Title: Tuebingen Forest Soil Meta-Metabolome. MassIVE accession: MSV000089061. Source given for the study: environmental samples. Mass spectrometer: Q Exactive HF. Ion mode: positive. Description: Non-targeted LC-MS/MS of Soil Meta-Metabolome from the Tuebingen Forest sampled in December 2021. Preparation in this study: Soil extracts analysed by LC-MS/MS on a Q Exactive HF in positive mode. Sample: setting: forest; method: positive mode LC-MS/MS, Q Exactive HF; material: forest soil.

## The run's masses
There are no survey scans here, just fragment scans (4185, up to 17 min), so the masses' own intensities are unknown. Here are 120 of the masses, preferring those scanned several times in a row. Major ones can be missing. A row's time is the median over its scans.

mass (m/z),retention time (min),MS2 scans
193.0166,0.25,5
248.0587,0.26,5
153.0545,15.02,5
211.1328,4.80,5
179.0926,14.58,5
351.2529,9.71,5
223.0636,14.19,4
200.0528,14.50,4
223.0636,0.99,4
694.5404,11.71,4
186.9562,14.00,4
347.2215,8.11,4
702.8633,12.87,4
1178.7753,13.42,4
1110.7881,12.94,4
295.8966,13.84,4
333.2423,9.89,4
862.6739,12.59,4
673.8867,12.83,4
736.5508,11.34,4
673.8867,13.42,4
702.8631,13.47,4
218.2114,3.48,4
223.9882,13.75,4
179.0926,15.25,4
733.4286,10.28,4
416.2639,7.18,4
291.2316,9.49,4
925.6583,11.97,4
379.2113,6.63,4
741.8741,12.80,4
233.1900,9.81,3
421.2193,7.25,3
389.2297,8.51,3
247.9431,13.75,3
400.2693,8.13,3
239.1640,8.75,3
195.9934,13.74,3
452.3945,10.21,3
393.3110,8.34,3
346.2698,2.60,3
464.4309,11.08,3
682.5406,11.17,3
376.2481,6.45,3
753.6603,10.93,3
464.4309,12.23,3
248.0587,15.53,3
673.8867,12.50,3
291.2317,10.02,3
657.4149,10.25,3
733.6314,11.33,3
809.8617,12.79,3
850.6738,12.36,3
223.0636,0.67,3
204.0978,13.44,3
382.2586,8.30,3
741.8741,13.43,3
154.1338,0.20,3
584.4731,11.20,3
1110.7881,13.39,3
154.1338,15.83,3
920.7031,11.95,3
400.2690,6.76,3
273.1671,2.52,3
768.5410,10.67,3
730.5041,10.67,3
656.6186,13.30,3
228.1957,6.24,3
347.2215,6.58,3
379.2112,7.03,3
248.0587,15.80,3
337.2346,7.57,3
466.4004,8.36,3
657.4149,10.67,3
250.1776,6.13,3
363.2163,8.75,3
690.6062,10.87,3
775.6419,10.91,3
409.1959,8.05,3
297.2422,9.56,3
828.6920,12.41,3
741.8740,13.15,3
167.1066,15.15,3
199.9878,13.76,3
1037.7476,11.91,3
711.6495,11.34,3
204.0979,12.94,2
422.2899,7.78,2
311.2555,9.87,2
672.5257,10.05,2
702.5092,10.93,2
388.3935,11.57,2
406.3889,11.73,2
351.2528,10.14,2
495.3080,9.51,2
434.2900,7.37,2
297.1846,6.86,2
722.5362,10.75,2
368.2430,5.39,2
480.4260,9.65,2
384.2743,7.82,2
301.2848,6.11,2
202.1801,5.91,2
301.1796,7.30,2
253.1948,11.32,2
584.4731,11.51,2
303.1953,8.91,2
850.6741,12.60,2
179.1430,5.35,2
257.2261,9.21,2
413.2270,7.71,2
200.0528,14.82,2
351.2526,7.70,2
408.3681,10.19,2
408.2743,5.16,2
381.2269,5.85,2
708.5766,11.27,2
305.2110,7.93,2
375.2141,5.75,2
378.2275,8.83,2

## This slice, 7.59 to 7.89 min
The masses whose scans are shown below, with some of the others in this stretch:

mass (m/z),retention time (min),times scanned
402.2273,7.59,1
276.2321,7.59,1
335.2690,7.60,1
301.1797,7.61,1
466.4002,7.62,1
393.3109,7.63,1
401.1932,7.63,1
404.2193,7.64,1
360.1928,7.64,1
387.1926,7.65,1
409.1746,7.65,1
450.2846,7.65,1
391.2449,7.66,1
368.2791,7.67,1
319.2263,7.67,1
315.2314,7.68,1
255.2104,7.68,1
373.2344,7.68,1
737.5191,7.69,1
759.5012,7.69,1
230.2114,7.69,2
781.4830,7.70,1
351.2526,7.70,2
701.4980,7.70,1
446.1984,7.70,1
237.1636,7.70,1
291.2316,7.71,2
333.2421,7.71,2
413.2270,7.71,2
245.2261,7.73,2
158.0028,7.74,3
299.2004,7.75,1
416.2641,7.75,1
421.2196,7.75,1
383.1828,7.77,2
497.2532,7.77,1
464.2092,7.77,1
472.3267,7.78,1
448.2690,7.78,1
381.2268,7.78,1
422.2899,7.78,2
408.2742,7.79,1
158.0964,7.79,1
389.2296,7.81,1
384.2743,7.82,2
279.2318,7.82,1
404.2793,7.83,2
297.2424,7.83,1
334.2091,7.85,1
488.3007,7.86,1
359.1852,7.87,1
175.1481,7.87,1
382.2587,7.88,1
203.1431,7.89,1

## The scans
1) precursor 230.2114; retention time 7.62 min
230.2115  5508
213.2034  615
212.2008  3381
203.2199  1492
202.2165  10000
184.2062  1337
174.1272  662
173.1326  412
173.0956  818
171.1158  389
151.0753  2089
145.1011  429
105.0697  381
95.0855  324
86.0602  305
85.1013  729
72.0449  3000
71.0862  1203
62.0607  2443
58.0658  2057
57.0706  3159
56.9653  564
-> Ion formula C13H28NO2+; adduct and structure open.
Peak assignments:
- 230.2115 precursor
- 212.2008 C13H26NO+
- 202.2165 C12H28NO+
- 184.2062 C12H26N+
- 85.1013 C6H13+
- 72.0449 C3H6NO+
- 71.0862 C5H11+
- 62.0607 C2H8NO+
- 58.0658 C3H8N+
- 57.0706 C4H9+

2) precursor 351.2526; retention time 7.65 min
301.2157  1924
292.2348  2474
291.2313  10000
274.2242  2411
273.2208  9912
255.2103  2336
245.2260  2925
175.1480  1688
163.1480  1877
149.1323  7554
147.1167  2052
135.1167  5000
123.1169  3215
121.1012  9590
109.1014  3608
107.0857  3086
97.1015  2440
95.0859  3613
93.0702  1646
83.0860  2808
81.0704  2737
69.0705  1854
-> Ion formula C21H35O4+; adduct and structure open.
Peak assignments:
- 301.2157 C20H29O2+
- 291.2313 C19H31O2+
- 273.2208 C19H29O+
- 255.2103 C19H27+
- 245.2260 C18H29+
- 175.1480 C13H19+
- 163.1480 C12H19+
- 149.1323 C11H17+
- 147.1167 C11H15+
- 135.1167 C10H15+
- 123.1169 C9H15+
- 109.1014 C8H13+
- 107.0857 C8H11+
- 97.1015 C7H13+
- 95.0859 C7H11+
- 93.0702 C7H9+
- 83.0860 C6H11+
- 81.0704 C6H9+
- 69.0705 C5H9+

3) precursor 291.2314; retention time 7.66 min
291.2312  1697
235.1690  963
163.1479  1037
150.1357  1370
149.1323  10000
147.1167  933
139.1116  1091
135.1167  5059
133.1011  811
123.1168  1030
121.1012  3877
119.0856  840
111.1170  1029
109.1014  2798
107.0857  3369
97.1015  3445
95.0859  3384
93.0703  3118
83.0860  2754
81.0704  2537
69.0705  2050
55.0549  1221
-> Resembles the [M+H-H2O]+ spectrum of FA 18:3;O (m/z 277.2162); the precursor differs by +CH2. That gives C19H31O2+. Likely change: one more CH2 (methylated form or homolog). The link is tentative.
Peak assignments:
- 291.2312 precursor
- 235.1690 C15H23O2+
- 163.1479 C12H19+
- 149.1323 C11H17+
- 147.1167 C11H15+
- 135.1167 C10H15+
- 123.1168 C9H15+
- 119.0856 C9H11+
- 111.1170 C8H15+
- 109.1014 C8H13+
- 107.0857 C8H11+
- 97.1015 C7H13+
- 95.0859 C7H11+
- 93.0703 C7H9+
- 83.0860 C6H11+
- 81.0704 C6H9+
- 69.0705 C5H9+
- 55.0549 C4H7+

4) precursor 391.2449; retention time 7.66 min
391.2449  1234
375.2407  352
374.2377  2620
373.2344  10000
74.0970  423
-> Tentatively Carboprost, CCCCCC(C)(O)C=CC1C(O)CC(O)C1CC=CCCCC(=O)O (C21H36O5, [M+Na]+).
Possible structures for C21H36O5 [M+Na]+ (probability):
- Carboprost, CCCCCC(C)(O)C=CC1C(O)CC(O)C1CC=CCCCC(=O)O (64%)
- CCCCCC(O)C=CC1C(O)CC(=O)C1CCC(C)CCCC(=O)O (6%)
- CCCCCC(O)C=CC1C(O)CC(=O)C1CCCCCCC(=O)OC (3%)
- something else (27%)
Peak assignments:
- 391.2449 precursor
- 373.2344 C21H34NaO4+

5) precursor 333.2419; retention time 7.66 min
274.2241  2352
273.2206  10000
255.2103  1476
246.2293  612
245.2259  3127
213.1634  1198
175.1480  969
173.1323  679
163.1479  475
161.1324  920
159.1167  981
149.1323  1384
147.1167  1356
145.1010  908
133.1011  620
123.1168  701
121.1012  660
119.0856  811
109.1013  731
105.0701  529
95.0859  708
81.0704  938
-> Ion formula C21H33O3+; adduct and structure open.
Peak assignments:
- 273.2206 C19H29O+
- 255.2103 C19H27+
- 245.2259 C18H29+
- 213.1634 C16H21+
- 175.1480 C13H19+
- 173.1323 C13H17+
- 163.1479 C12H19+
- 161.1324 C12H17+
- 159.1167 C12H15+
- 149.1323 C11H17+
- 147.1167 C11H15+
- 145.1010 C11H13+
- 123.1168 C9H15+
- 119.0856 C9H11+
- 109.1013 C8H13+
- 105.0701 C8H9+
- 95.0859 C7H11+
- 81.0704 C6H9+

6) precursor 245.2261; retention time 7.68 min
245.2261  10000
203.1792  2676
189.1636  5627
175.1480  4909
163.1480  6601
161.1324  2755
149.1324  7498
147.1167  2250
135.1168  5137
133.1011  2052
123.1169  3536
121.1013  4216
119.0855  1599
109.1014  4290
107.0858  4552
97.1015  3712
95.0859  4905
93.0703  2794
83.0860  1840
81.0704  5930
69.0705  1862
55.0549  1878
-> Ion formula C18H29+; adduct and structure open.
Peak assignments:
- 245.2261 precursor
- 203.1792 C15H23+
- 189.1636 C14H21+
- 175.1480 C13H19+
- 163.1480 C12H19+
- 161.1324 C12H17+
- 149.1324 C11H17+
- 147.1167 C11H15+
- 135.1168 C10H15+
- 123.1169 C9H15+
- 119.0855 C9H11+
- 109.1014 C8H13+
- 107.0858 C8H11+
- 97.1015 C7H13+
- 95.0859 C7H11+
- 93.0703 C7H9+
- 83.0860 C6H11+
- 81.0704 C6H9+
- 69.0705 C5H9+
- 55.0549 C4H7+

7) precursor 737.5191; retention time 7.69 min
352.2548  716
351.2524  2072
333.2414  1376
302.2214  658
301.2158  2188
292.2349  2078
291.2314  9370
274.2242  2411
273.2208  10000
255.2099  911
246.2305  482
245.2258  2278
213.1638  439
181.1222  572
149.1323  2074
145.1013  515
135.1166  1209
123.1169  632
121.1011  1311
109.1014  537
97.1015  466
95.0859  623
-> Ion formula C42H73O10+; adduct and structure open.
Peak assignments:
- 351.2524 C21H35O4+
- 301.2158 C20H29O2+
- 291.2314 C19H31O2+
- 273.2208 C19H29O+
- 245.2258 C18H29+
- 213.1638 C16H21+
- 181.1222 C11H17O2+
- 149.1323 C11H17+
- 145.1013 C11H13+
- 135.1166 C10H15+
- 123.1169 C9H15+
- 109.1014 C8H13+
- 97.1015 C7H13+
- 95.0859 C7H11+

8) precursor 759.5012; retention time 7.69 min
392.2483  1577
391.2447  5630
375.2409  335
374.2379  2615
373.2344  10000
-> Appears at about the same time as scan 4, and together they fit one molecule, C21H36O5, as [M+Na]+ there and [2M+Na]+ here. So this ion is probably C42H72NaO10+.
Peak assignments:
- 373.2344 C21H34NaO4+

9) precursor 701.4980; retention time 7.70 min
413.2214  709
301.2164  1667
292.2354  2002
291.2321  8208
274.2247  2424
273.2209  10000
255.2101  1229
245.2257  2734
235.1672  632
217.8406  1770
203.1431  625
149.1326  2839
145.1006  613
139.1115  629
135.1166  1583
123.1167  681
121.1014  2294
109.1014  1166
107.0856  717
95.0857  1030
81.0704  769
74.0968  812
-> Ion formula C42H69O8+; adduct and structure open.
Possible structures for C21H34O4 [2M+H]+ (probability):
- C=C1CCC2C(C)(C(=O)OC)CCCC2(C)C1CCC(C)CC(=O)O (14%)
- something else (86%)
Peak assignments:
- 301.2164 C20H29O2+
- 291.2321 C19H31O2+
- 273.2209 C19H29O+
- 255.2101 C19H27+
- 245.2257 C18H29+
- 203.1431 C14H19O+
- 149.1326 C11H17+
- 145.1006 C11H13+
- 139.1115 C9H15O+
- 135.1166 C10H15+
- 123.1167 C9H15+
- 109.1014 C8H13+
- 107.0856 C8H11+
- 95.0857 C7H11+
- 81.0704 C6H9+

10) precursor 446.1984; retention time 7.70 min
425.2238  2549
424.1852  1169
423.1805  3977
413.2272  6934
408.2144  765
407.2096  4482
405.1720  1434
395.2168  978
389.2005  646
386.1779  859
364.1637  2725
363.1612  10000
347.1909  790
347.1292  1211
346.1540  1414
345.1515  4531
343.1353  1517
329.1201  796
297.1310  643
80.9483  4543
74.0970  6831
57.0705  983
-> Small ions: 74.0970 C4H12N+.

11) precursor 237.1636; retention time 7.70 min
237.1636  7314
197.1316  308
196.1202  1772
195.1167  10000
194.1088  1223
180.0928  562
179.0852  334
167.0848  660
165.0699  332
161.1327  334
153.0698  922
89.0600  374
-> Ion formula C18H21+; adduct and structure open.
Peak assignments:
- 237.1636 precursor
- 195.1167 C15H15+
- 194.1088 C15H14+•
- 167.0848 C13H11+
- 153.0698 C12H9+

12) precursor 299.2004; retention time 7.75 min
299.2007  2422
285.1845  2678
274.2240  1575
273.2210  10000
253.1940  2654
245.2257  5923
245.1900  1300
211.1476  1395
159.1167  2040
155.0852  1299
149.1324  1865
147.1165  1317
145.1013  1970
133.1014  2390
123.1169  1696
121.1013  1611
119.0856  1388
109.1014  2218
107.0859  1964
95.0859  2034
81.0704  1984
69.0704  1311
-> Ion formula probably C20H27O2+.
Peak assignments:
- 299.2007 precursor
- 285.1845 C19H25O2+
- 245.1900 C17H25O+
- 211.1476 C16H19+
- 159.1167 C12H15+
- 155.0852 C12H11+
- 149.1324 C11H17+
- 147.1165 C11H15+
- 145.1013 C11H13+
- 123.1169 C9H15+
- 119.0856 C9H11+
- 109.1014 C8H13+
- 107.0859 C8H11+
- 95.0859 C7H11+
- 81.0704 C6H9+
- 69.0704 C5H9+

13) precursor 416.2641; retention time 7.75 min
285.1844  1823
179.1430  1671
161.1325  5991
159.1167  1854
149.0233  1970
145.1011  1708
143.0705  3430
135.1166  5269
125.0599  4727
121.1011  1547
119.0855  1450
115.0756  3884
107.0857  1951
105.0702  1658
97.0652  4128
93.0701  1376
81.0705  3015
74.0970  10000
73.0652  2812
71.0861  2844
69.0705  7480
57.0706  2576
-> Ion formula C21H38NO7+; adduct and structure open.
Peak assignments:
- 285.1844 C19H25O2+
- 179.1430 C12H19O+
- 161.1325 C12H17+
- 159.1167 C12H15+
- 149.0233 C8H5O3+
- 145.1011 C11H13+
- 143.0705 C7H11O3+
- 135.1166 C10H15+
- 125.0599 C7H9O2+
- 119.0855 C9H11+
- 115.0756 C6H11O2+
- 107.0857 C8H11+
- 105.0702 C8H9+
- 97.0652 C6H9O+
- 93.0701 C7H9+
- 81.0705 C6H9+
- 73.0652 C4H9O+
- 71.0861 C5H11+
- 69.0705 C5H9+
- 57.0706 C4H9+

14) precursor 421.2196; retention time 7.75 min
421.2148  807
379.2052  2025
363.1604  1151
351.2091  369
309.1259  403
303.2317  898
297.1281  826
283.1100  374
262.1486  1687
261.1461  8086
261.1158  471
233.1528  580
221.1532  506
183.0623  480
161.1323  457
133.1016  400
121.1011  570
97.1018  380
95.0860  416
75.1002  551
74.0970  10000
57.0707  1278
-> Ion formula C21H34NaO7+; adduct and structure open. This ion alone may not settle the call. Some main peaks are unassigned, so the spectrum may be mixed.

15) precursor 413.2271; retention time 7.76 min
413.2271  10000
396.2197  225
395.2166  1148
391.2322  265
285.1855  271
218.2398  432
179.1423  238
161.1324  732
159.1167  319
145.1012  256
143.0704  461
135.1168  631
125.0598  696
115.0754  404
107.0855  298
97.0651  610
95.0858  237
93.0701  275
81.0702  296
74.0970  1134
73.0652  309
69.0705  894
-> Appears at about the same time as scan 4, and together they fit one molecule, C21H36O5, as [M+Na]+ there and [M+2Na-H]+ here. Without that clue: Losses from the precursor: H2O to 395.2166. Small ions: 161.1324 C12H17+, 159.1167 C12H15+, 145.1012 C11H13+, 143.0704 C7H11O3+, 135.1168 C10H15+, 125.0598 C7H9O2+, 115.0754 C6H11O2+, 107.0855 C8H11+, 97.0651 C6H9O+, 95.0858 C7H11+, 93.0701 C7H9+, 81.0702 C6H9+, 74.0970 C4H12N+, 73.0652 C4H9O+.

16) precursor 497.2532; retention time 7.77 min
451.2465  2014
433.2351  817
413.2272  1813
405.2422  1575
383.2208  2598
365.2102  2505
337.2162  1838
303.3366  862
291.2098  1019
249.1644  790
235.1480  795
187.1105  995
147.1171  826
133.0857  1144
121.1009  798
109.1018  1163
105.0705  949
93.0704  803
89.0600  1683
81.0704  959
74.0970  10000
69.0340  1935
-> Ion formula probably C29H37O7+.

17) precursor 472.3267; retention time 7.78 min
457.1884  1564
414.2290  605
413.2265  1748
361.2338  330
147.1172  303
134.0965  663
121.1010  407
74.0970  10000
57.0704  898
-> Small ions: 134.0965 C9H12N+, 74.0970 C4H12N+. Tentative formulas, best first: C25H46NO7+ 0.35.

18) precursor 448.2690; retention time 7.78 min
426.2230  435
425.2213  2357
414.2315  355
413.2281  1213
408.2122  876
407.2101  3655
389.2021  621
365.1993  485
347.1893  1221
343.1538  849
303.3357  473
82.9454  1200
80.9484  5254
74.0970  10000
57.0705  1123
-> Ion formula probably C25H38NO6+.

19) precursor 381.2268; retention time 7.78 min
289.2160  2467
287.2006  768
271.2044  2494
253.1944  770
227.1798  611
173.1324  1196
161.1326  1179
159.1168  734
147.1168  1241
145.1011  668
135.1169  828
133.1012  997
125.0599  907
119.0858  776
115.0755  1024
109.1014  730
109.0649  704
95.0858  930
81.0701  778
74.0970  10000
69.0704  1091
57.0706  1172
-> Ion formula C21H33O6+; adduct and structure open. This scan alone may not settle the call.

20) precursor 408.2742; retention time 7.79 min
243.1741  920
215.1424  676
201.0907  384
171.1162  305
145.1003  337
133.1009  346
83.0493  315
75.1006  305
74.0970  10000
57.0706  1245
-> Ion formula probably C23H38NO5+.
Peak assignments:
- 243.1741 C17H23O+
- 215.1424 C15H19O+
- 57.0706 C4H9+

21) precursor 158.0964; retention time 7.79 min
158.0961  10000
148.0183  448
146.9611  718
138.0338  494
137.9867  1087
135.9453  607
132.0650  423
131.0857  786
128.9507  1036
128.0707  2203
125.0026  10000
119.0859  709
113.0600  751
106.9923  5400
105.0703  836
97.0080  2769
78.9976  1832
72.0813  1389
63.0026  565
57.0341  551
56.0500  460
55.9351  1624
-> Small ions: 131.0857 C10H11+, 105.0703 C8H9+.

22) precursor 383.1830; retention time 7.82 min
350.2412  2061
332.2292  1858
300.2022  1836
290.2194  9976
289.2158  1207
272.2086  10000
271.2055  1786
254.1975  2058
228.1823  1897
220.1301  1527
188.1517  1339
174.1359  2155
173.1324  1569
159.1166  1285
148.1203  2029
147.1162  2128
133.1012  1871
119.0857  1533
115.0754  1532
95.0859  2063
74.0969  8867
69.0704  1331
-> Small ions: 173.1324 C13H17+, 159.1166 C12H15+, 119.0857 C9H11+, 115.0754 C6H11O2+, 95.0859 C7H11+, 74.0969 C4H12N+, 69.0704 C5H9+.

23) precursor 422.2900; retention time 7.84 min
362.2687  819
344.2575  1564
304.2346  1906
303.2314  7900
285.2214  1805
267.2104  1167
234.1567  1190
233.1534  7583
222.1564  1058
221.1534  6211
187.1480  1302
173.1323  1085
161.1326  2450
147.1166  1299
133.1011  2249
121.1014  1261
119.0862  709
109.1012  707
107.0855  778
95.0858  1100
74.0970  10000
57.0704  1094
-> Ion formula probably C24H40NO5+.
Peak assignments:
- 362.2687 C22H36NO3+
- 303.2314 C20H31O2+
- 285.2214 C20H29O+
- 233.1534 C15H21O2+
- 221.1534 C14H21O2+
- 187.1480 C14H19+
- 173.1323 C13H17+
- 161.1326 C12H17+
- 147.1166 C11H15+
- 119.0862 C9H11+
- 109.1012 C8H13+
- 107.0855 C8H11+
- 95.0858 C7H11+
- 57.0704 C4H9+

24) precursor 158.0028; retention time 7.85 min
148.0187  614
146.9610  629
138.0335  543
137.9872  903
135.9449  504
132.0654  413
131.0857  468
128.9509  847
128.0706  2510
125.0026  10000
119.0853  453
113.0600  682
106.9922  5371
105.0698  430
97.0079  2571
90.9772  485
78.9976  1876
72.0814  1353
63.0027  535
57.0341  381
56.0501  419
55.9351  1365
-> No confident match or formula.

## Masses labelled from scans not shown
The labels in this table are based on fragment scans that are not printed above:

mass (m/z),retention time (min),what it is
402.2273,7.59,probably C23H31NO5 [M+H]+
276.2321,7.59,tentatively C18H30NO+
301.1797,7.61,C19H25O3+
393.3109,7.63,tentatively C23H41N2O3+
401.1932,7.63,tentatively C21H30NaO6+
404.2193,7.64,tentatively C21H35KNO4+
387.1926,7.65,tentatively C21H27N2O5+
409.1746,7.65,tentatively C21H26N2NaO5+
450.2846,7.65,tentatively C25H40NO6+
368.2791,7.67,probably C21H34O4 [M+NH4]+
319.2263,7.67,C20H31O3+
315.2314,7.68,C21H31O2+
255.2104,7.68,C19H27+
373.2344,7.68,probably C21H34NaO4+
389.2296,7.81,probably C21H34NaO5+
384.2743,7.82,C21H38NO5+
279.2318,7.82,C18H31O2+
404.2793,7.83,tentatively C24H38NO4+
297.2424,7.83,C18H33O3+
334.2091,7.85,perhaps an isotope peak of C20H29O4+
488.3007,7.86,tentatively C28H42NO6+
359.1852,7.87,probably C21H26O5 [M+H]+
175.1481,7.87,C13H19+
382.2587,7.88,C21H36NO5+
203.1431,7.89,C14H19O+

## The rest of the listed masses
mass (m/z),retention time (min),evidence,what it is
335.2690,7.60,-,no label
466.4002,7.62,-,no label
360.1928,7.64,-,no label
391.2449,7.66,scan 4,"tentatively Carboprost, C21H36O5 [M+Na]+"
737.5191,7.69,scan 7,C42H73O10+
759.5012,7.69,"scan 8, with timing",probably [2M+Na]+ of the molecule that gives 391.2449 (tentatively Carboprost)
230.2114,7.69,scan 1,C13H28NO2+
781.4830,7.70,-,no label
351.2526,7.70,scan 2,C21H35O4+
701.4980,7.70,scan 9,C42H69O8+
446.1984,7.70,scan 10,no label
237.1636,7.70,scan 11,C18H21+
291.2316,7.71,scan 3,C19H31O2+
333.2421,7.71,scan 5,C21H33O3+
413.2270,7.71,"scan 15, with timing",probably [M+2Na-H]+ of the molecule that gives 391.2449 (tentatively Carboprost)
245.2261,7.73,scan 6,C18H29+
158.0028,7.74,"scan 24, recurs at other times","no label (perhaps background, or a peak's tail)"
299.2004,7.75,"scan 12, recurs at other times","tentatively C20H27O2+ (perhaps background, or a peak's tail)"
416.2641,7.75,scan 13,C21H38NO7+
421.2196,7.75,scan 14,probably C21H34NaO7+ (the spectrum may be mixed)
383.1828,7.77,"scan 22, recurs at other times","no label (perhaps background, or a peak's tail)"
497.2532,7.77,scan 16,tentatively C29H37O7+
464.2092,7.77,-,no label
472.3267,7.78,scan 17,no label
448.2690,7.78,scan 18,tentatively C25H38NO6+
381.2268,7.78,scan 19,probably C21H33O6+
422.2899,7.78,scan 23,tentatively C24H40NO5+
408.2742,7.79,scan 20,tentatively C23H38NO5+
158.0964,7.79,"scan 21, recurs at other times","no label (perhaps background, or a peak's tail)"

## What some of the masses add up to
- At 7.66 min, 3 masses probably come from one molecule, tentatively Carboprost (C21H36O5): 391.2449 [M+Na]+, 413.2270 [M+2Na-H]+ and 759.5012 [2M+Na]+.